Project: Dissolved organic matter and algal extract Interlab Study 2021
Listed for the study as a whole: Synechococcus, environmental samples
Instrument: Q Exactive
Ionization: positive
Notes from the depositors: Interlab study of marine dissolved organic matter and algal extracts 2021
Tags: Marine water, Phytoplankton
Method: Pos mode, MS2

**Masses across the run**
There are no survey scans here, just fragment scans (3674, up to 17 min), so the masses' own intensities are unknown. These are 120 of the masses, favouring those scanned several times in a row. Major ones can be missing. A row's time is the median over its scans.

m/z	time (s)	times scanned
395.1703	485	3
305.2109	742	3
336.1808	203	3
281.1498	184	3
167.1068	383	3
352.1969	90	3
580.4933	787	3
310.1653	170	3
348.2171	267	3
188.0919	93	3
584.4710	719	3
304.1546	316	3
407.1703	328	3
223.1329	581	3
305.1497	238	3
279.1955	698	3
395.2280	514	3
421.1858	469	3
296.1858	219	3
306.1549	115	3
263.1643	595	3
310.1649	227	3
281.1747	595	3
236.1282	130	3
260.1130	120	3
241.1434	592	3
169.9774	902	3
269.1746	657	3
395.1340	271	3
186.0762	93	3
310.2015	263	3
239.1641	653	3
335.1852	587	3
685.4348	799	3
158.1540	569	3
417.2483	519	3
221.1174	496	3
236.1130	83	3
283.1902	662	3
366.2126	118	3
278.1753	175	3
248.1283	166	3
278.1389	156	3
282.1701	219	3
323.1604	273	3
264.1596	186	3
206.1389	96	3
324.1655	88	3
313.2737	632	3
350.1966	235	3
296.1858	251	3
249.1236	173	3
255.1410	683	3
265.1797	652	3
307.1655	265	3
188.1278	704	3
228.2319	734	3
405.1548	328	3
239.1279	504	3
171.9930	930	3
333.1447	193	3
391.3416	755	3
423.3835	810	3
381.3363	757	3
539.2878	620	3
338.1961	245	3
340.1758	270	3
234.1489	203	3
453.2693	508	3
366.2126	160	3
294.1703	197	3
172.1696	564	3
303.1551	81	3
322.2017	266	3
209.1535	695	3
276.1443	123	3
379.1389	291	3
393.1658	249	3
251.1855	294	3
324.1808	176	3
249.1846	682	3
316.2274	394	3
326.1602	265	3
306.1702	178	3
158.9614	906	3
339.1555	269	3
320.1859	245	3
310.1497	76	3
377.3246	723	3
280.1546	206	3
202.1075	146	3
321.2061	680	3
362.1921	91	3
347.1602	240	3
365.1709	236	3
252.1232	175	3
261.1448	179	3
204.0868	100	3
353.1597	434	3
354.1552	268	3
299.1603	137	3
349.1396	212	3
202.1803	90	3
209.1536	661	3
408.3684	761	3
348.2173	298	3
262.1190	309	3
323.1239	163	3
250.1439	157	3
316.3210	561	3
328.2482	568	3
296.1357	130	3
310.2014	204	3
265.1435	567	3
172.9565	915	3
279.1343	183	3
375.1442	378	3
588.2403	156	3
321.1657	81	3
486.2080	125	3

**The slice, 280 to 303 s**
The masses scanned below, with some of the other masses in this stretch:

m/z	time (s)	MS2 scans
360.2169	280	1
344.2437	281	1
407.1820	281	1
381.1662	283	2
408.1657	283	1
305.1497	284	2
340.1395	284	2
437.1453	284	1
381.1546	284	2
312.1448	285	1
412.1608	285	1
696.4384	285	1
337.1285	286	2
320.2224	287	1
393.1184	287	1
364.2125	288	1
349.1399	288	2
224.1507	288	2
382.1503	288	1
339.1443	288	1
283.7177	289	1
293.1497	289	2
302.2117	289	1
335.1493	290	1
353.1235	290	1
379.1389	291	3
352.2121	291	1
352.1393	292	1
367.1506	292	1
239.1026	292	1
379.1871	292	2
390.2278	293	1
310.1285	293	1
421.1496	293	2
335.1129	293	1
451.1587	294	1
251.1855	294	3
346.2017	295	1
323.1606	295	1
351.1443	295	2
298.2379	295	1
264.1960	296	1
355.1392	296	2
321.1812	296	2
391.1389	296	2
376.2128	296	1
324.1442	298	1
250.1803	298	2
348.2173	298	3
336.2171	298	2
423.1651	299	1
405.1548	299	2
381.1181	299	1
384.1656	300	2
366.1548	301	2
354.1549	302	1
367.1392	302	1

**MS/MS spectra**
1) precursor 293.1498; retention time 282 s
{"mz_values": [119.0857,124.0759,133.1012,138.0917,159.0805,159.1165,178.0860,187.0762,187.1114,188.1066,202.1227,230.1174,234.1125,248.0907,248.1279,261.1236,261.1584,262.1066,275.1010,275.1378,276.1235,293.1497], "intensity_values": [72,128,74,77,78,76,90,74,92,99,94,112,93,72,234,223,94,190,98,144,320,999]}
C15H21N2O4+; most likely C15H20N2O4 as [M+H]+. No structure assigned.
Chance of each structure for C15H20N2O4 [M+H]+:
- Epiderstatin, CC1CC(C)C(O)=NC1=CC(=O)CC1CC(=O)N=C(O)C1 0.13
- Bripiodionen, CC(C)C1OC(=C2C(=O)C(CC(N)=O)N=C2O)C=CC1C 0.10
- none of these 0.77
Fragment ions:
- m/z 293.1497 precursor
- m/z 276.1235 C15H18NO4+
- m/z 261.1236 C14H17N2O3+
- m/z 248.1279 C14H18NO3+
- m/z 234.1125 C13H16NO3+
- m/z 230.1174 C14H16NO2+
- m/z 202.1227 C13H16NO+
- m/z 188.1066 C12H14NO+
- m/z 187.1114 C13H15O+
- m/z 187.0762 C12H11O2+
- m/z 178.0860 C10H12NO2+
- m/z 159.1165 C12H15+
- m/z 159.0805 C11H11O+
- m/z 138.0917 C8H12NO+
- m/z 124.0759 C7H10NO+
- m/z 119.0857 C9H11+

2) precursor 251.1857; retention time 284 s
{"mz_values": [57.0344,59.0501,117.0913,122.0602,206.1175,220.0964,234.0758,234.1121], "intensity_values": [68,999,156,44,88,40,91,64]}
Tentatively Tetrapropylene glycol, CC(O)COC(C)COC(C)COC(C)CO (C12H26O5, [M+H]+).
Chance of each structure for C12H26O5 [M+H]+:
- Tetrapropylene glycol, CC(O)COC(C)COC(C)COC(C)CO 0.69
- CC(O)COC(C)COCC(C)OCC(C)O 0.05
- none of these 0.26
Fragment ions:
- m/z 117.0913 C6H13O2+
- m/z 59.0501 C3H7O+
- m/z 57.0344 C3H5O+

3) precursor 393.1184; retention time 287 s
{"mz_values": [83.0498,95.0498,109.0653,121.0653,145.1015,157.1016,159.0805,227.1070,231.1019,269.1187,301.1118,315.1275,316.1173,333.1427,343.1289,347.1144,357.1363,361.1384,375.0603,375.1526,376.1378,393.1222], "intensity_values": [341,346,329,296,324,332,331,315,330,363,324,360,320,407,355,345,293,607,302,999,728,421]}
Tentative composition C19H21O9+.

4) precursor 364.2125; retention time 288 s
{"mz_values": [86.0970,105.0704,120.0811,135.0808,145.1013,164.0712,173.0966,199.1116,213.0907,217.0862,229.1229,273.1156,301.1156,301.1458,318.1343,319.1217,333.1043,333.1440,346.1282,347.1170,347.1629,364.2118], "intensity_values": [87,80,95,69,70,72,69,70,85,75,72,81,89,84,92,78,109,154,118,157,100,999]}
Probably not a sample metabolite as such: calcium adduct ion, CaC14H34N3O5+.

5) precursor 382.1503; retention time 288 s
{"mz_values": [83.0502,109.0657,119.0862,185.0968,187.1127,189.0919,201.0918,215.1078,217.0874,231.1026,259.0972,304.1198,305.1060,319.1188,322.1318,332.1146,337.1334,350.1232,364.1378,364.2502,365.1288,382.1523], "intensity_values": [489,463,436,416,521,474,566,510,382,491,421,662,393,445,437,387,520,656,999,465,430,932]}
Probably not a sample metabolite as such: calcium adduct ion, CaC13H27N4O5Na+.

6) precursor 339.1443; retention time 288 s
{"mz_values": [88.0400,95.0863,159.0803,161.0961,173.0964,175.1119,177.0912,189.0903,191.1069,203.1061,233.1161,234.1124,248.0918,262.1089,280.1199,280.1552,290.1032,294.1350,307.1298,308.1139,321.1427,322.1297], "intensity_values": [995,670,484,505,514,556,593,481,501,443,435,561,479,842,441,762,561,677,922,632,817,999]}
Tentative composition C17H23O7+.

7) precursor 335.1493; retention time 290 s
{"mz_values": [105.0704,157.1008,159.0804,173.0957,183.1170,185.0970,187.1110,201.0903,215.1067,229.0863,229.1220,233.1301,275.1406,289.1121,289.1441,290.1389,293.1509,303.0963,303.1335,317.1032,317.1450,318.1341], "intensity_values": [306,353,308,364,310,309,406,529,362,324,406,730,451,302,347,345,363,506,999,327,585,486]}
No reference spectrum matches. No formula scored well. Mass differences fit CH2O2 to 289.1441, C6H10O5 to 173.0957. Low-mass fragments fit 105.0704 C8H9+.

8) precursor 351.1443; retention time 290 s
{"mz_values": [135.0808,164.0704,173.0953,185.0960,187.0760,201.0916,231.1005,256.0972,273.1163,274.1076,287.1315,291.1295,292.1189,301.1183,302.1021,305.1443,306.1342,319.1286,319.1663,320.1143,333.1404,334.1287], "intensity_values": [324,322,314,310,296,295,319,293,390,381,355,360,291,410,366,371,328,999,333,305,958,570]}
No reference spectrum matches. No formula scored well. Low-mass fragments fit 135.0808 C9H11O+.

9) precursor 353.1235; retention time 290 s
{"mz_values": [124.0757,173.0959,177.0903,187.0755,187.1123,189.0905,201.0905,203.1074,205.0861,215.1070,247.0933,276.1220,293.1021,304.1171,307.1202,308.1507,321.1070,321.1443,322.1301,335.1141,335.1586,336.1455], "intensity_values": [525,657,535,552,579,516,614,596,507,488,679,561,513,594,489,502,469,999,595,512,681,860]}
C17H21O8+; most likely C17H20O8 as [M+H]+. No structure assigned.

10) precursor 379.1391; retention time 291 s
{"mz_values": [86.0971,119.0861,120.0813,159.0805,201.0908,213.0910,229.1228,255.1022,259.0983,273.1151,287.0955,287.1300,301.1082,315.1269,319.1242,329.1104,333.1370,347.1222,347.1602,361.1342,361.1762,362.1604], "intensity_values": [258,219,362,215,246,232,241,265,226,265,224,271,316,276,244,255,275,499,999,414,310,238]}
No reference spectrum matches. No formula scored well. Low-mass fragments fit 120.0813 C8H10N+, 119.0861 C9H11+, 86.0971 C5H12N+. Possible markers: 120.0813 (phenylalanine immonium), 86.0971 (leucine or isoleucine immonium).

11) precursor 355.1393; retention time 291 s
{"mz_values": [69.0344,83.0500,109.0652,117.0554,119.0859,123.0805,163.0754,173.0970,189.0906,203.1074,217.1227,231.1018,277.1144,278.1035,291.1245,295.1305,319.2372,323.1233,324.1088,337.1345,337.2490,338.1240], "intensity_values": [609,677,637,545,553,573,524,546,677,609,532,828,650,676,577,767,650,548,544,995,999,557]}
C17H23O8+; most likely C17H22O8 as [M+H]+. No structure assigned.
Fragment ions:
- m/z 291.1245 C16H19O5+
- m/z 231.1018 C14H15O3+
- m/z 217.1227 C14H17O2+
- m/z 203.1074 C13H15O2+
- m/z 189.0906 C12H13O2+
- m/z 173.0970 C12H13O+
- m/z 163.0754 C10H11O2+
- m/z 119.0859 C9H11+
- m/z 117.0554 C5H9O3+
- m/z 109.0652 C7H9O+
- m/z 83.0500 C5H7O+
- m/z 69.0344 C4H5O+

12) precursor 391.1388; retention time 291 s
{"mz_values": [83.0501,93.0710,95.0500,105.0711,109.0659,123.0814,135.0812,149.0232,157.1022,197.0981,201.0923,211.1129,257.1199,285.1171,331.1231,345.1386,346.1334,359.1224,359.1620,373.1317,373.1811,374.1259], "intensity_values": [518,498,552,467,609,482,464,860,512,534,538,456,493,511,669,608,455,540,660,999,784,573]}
Tentative composition C20H23O8+.
Chance of each structure for C20H22O8 [M+H]+:
- Cordyanhydride A, CCC=CC1=C(CC(CC)CC2=C(CCC(=O)O)C(=O)OC2=O)C(=O)OC1=O 0.11
- none of these 0.89
Fragment ions:
- m/z 211.1129 C15H15O+
- m/z 201.0923 C13H13O2+
- m/z 157.1022 C12H13+
- m/z 149.0232 C8H5O3+
- m/z 135.0812 C9H11O+
- m/z 109.0659 C7H9O+
- m/z 105.0711 C8H9+
- m/z 95.0500 C6H7O+
- m/z 93.0710 C7H9+
- m/z 83.0501 C5H7O+

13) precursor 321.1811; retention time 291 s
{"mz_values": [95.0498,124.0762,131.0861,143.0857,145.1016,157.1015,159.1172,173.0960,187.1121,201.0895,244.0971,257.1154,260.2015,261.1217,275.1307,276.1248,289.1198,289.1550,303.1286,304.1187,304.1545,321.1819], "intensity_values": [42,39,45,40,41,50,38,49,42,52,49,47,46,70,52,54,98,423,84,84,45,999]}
Tentative composition C17H25N2O4+. A better scan would help confirm this.
Fragment ions:
- m/z 321.1819 precursor
- m/z 304.1545 C17H22NO4+
- m/z 289.1550 C16H21N2O3+
- m/z 276.1248 C15H18NO4+
- m/z 244.0971 C14H14NO3+
- m/z 187.1121 C13H15O+
- m/z 173.0960 C12H13O+
- m/z 159.1172 C12H15+
- m/z 157.1015 C12H13+
- m/z 145.1016 C11H13+
- m/z 143.0857 C11H11+
- m/z 131.0861 C10H11+
- m/z 124.0762 C7H10NO+
- m/z 95.0498 C6H7O+

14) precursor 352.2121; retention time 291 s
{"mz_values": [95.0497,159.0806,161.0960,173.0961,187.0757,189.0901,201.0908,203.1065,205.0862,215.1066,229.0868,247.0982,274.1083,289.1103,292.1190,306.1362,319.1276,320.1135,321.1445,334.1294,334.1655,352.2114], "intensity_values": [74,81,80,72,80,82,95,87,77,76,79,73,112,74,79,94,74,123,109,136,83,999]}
C19H30NO5+; most likely C19H26O5 as [M+NH4]+. No structure assigned.

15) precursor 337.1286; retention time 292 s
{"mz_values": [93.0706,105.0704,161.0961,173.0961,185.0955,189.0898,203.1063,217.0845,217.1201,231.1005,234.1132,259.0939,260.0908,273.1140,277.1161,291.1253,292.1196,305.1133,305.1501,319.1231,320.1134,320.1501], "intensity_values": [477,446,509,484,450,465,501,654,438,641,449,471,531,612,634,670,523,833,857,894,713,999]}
Tentative composition C17H21O7+. A better scan would help confirm this.

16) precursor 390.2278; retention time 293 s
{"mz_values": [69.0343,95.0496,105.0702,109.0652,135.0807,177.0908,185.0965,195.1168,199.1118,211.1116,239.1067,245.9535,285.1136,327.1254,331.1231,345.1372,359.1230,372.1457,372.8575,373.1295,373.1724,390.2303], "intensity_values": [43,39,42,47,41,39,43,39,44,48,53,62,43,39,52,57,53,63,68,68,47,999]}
Tentative composition C22H32NO5+.
Fragment ions:
- m/z 390.2303 precursor
- m/z 211.1116 C15H15O+
- m/z 199.1118 C14H15O+
- m/z 195.1168 C15H15+
- m/z 185.0965 C13H13O+
- m/z 177.0908 C11H13O2+
- m/z 135.0807 C9H11O+
- m/z 109.0652 C7H9O+
- m/z 105.0702 C8H9+
- m/z 95.0496 C6H7O+
- m/z 69.0343 C4H5O+

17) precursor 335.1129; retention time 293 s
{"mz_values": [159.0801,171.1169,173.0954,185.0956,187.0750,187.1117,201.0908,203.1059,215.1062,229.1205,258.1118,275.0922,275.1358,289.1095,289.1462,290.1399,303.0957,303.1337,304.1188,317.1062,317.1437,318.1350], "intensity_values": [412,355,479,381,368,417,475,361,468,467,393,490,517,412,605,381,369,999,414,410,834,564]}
Appears at about the same time as scan 9, and the two masses fit one molecule, C17H20O8, as [M+H]+ there and [M+H-H2O]+ here. That would make the ion C17H19O7+.

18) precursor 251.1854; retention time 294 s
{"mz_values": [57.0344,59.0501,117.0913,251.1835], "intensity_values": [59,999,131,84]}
Tentatively Tetrapropylene glycol, CC(O)COC(C)COC(C)COC(C)CO (C12H26O5, [M+H]+). Class: Organooxygen compounds.
Chance of each structure for C12H26O5 [M+H]+:
- Tetrapropylene glycol, CC(O)COC(C)COC(C)COC(C)CO 0.53
- CC(O)COCC(C)OC(C)COCC(C)O 0.07
- 1-[2-[2-(2-hydroxypropoxy)propoxy]propoxy]propan-2-ol, CC(O)COCC(C)OCC(C)OCC(C)O 0.06
- 3-[3-[3-(3-hydroxypropoxy)propoxy]propoxy]propan-1-ol, OCCCOCCCOCCCOCCCO 0.04
- none of these 0.30
Fragment ions:
- m/z 251.1835 precursor
- m/z 117.0913 C6H13O2+
- m/z 59.0501 C3H7O+
- m/z 57.0344 C3H5O+

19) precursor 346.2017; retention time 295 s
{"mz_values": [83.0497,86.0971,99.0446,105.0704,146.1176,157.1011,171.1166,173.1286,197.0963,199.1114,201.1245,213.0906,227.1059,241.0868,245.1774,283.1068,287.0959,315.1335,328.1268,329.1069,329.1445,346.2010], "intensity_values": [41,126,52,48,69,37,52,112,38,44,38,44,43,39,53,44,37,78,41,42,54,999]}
Tentative composition C20H28NO4+.
Fragment ions:
- m/z 346.2010 precursor
- m/z 245.1774 C16H23NO+•
- m/z 199.1114 C14H15O+
- m/z 197.0963 C14H13O+
- m/z 171.1166 C13H15+
- m/z 157.1011 C12H13+
- m/z 146.1176 C7H16NO2+
- m/z 105.0704 C8H9+
- m/z 99.0446 C5H7O2+
- m/z 86.0971 C5H12N+
- m/z 83.0497 C5H7O+

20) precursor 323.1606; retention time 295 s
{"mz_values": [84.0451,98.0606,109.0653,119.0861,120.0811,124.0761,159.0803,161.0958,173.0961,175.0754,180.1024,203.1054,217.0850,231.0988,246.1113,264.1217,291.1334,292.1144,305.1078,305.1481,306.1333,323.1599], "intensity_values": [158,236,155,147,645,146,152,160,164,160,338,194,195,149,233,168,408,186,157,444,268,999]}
Tentative composition C16H23N2O5+.
Fragment ions:
- m/z 323.1599 precursor
- m/z 231.0988 C9H15N2O5+
- m/z 180.1024 C10H14NO2+
- m/z 175.0754 C11H11O2+
- m/z 173.0961 C12H13O+
- m/z 161.0958 C11H13O+
- m/z 159.0803 C11H11O+
- m/z 124.0761 C7H10NO+
- m/z 120.0811 C8H10N+
- m/z 119.0861 C9H11+
- m/z 109.0653 C7H9O+
- m/z 98.0606 C5H8NO+
- m/z 84.0451 C4H6NO+

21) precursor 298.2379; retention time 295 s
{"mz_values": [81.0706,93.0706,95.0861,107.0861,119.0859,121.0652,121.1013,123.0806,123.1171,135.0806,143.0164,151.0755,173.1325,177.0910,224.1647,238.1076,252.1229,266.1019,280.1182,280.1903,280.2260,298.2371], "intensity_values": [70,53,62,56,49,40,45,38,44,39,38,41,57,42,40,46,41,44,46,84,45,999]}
Tentative composition C17H32NO3+.
Fragment ions:
- m/z 298.2371 precursor
- m/z 224.1647 C13H22NO2+
- m/z 151.0755 C9H11O2+
- m/z 135.0806 C9H11O+
- m/z 123.1171 C9H15+
- m/z 121.0652 C8H9O+
- m/z 119.0859 C9H11+
- m/z 107.0861 C8H11+
- m/z 95.0861 C7H11+
- m/z 93.0706 C7H9+
- m/z 81.0706 C6H9+

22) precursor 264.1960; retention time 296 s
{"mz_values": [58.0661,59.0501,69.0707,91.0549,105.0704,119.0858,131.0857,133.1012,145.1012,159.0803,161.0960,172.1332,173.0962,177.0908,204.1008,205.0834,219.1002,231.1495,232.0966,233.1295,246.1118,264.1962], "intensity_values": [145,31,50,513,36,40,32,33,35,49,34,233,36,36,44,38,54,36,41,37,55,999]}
C16H26NO2+; most likely C16H26NO2 as [M]+. No structure assigned.
Fragment ions:
- m/z 264.1962 precursor
- m/z 177.0908 C11H13O2+
- m/z 172.1332 C9H18NO2+
- m/z 161.0960 C11H13O+
- m/z 145.1012 C11H13+
- m/z 131.0857 C10H11+
- m/z 119.0858 C9H11+
- m/z 105.0704 C8H9+
- m/z 91.0549 C7H7+
- m/z 69.0707 C5H9+
- m/z 59.0501 C3H7O+
- m/z 58.0661 C3H8N+

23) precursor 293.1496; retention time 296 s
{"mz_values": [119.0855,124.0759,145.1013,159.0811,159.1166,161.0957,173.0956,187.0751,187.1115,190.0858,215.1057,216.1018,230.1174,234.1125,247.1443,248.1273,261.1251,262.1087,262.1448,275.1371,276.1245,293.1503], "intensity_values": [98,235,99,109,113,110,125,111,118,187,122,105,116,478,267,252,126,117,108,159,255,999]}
C15H21N2O4+; most likely C15H20N2O4 as [M+H]+. No structure assigned.
Chance of each structure for C15H20N2O4 [M+H]+:
- Bripiodionen, CC(C)C1OC(=C2C(=O)C(CC(N)=O)N=C2O)C=CC1C 0.26
- Epiderstatin, CC1CC(C)C(O)=NC1=CC(=O)CC1CC(=O)N=C(O)C1 0.24
- none of these 0.50
Fragment ions:
- m/z 293.1503 precursor
- m/z 276.1245 C15H18NO4+
- m/z 262.1087 C14H16NO4+
- m/z 261.1251 C14H17N2O3+
- m/z 247.1443 C14H19N2O2+
- m/z 234.1125 C13H16NO3+
- m/z 230.1174 C14H16NO2+
- m/z 216.1018 C13H14NO2+
- m/z 187.1115 C13H15O+
- m/z 187.0751 C12H11O2+
- m/z 173.0956 C12H13O+
- m/z 161.0957 C11H13O+
- m/z 159.1166 C12H15+
- m/z 159.0811 C11H11O+
- m/z 145.1013 C11H13+
- m/z 124.0759 C7H10NO+
- m/z 119.0855 C9H11+

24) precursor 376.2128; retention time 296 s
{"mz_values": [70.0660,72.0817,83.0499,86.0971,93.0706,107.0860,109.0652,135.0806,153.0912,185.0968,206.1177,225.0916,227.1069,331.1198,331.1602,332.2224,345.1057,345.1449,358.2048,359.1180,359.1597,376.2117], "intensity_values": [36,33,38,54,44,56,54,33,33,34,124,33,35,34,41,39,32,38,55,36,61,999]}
Composition C21H30NO5+; not identified further. A better scan would help confirm this.
Chance of each structure for C21H26O5 [M+NH4]+:
- prednisone, CC12C=CC(=O)C=C1CCC1C2C(=O)CC2(C)C1CCC2(O)C(=O)CO 0.15
- none of these 0.85
Fragment ions:
- m/z 376.2117 precursor
- m/z 332.2224 C20H30NO3+
- m/z 227.1069 C15H15O2+
- m/z 206.1177 C12H16NO2+
- m/z 185.0968 C13H13O+
- m/z 153.0912 C9H13O2+
- m/z 135.0806 C9H11O+
- m/z 109.0652 C7H9O+
- m/z 107.0860 C8H11+
- m/z 93.0706 C7H9+
- m/z 86.0971 C5H12N+
- m/z 83.0499 C5H7O+
- m/z 72.0817 C4H10N+
- m/z 70.0660 C4H8N+

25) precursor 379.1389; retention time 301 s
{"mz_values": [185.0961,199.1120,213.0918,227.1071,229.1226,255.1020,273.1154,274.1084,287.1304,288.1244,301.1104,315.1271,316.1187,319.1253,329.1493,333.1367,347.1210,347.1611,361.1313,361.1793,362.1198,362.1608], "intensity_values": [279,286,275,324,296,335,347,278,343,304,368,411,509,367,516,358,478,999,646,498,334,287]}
C19H23O8+; most likely C19H22O8 as [M+H]+. No structure assigned.

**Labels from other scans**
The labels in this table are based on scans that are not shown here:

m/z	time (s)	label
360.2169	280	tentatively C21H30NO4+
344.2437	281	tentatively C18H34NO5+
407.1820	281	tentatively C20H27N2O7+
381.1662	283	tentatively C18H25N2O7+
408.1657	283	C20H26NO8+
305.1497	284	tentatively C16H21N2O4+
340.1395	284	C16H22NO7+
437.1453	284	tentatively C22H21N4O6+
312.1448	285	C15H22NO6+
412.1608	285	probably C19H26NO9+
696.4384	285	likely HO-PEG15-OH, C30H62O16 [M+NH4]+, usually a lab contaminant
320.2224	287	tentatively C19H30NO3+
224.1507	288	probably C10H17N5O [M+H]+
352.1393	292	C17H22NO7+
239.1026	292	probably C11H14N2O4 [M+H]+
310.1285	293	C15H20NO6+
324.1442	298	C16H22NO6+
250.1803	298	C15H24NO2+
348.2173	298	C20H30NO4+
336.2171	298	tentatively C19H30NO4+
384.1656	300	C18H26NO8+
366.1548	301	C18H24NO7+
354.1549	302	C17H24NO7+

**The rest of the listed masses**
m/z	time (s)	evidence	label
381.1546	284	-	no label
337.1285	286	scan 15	tentatively C17H21O7+
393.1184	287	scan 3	tentatively C19H21O9+
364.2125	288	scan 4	probably a calcium adduct ion
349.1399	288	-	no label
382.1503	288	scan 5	probably a calcium adduct ion
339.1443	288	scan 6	tentatively C17H23O7+
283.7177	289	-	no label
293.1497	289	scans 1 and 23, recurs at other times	probably C15H20N2O4 [M+H]+ (perhaps background, or a peak's tail)
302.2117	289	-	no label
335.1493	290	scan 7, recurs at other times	no label (perhaps background, or a peak's tail)
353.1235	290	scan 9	probably C17H20O8 [M+H]+
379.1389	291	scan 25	probably C19H22O8 [M+H]+
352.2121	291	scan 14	probably C19H26O5 [M+NH4]+
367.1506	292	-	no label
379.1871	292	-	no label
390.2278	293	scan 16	tentatively C22H32NO5+
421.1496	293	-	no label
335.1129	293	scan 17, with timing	probably [M+H-H2O]+ of the molecule that gives 353.1235 (C17H20O8)
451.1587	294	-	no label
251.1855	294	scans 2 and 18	tentatively Tetrapropylene glycol, C12H26O5 [M+H]+, usually a lab contaminant
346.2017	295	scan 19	tentatively C20H28NO4+
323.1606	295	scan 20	tentatively C16H23N2O5+
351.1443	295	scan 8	no label
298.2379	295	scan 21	tentatively C17H32NO3+
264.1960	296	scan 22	probably C16H26NO2 [M]+
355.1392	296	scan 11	probably C17H22O8 [M+H]+
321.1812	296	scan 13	tentatively C17H25N2O4+
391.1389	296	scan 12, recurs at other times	tentatively C20H23O8+ (perhaps background, or a peak's tail)
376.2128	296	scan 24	probably C21H30NO5+
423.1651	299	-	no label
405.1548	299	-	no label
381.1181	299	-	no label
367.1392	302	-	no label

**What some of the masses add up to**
- At 290 s, 2 masses probably come from one molecule, C17H20O8: 353.1235 [M+H]+ and 335.1129 [M+H-H2O]+.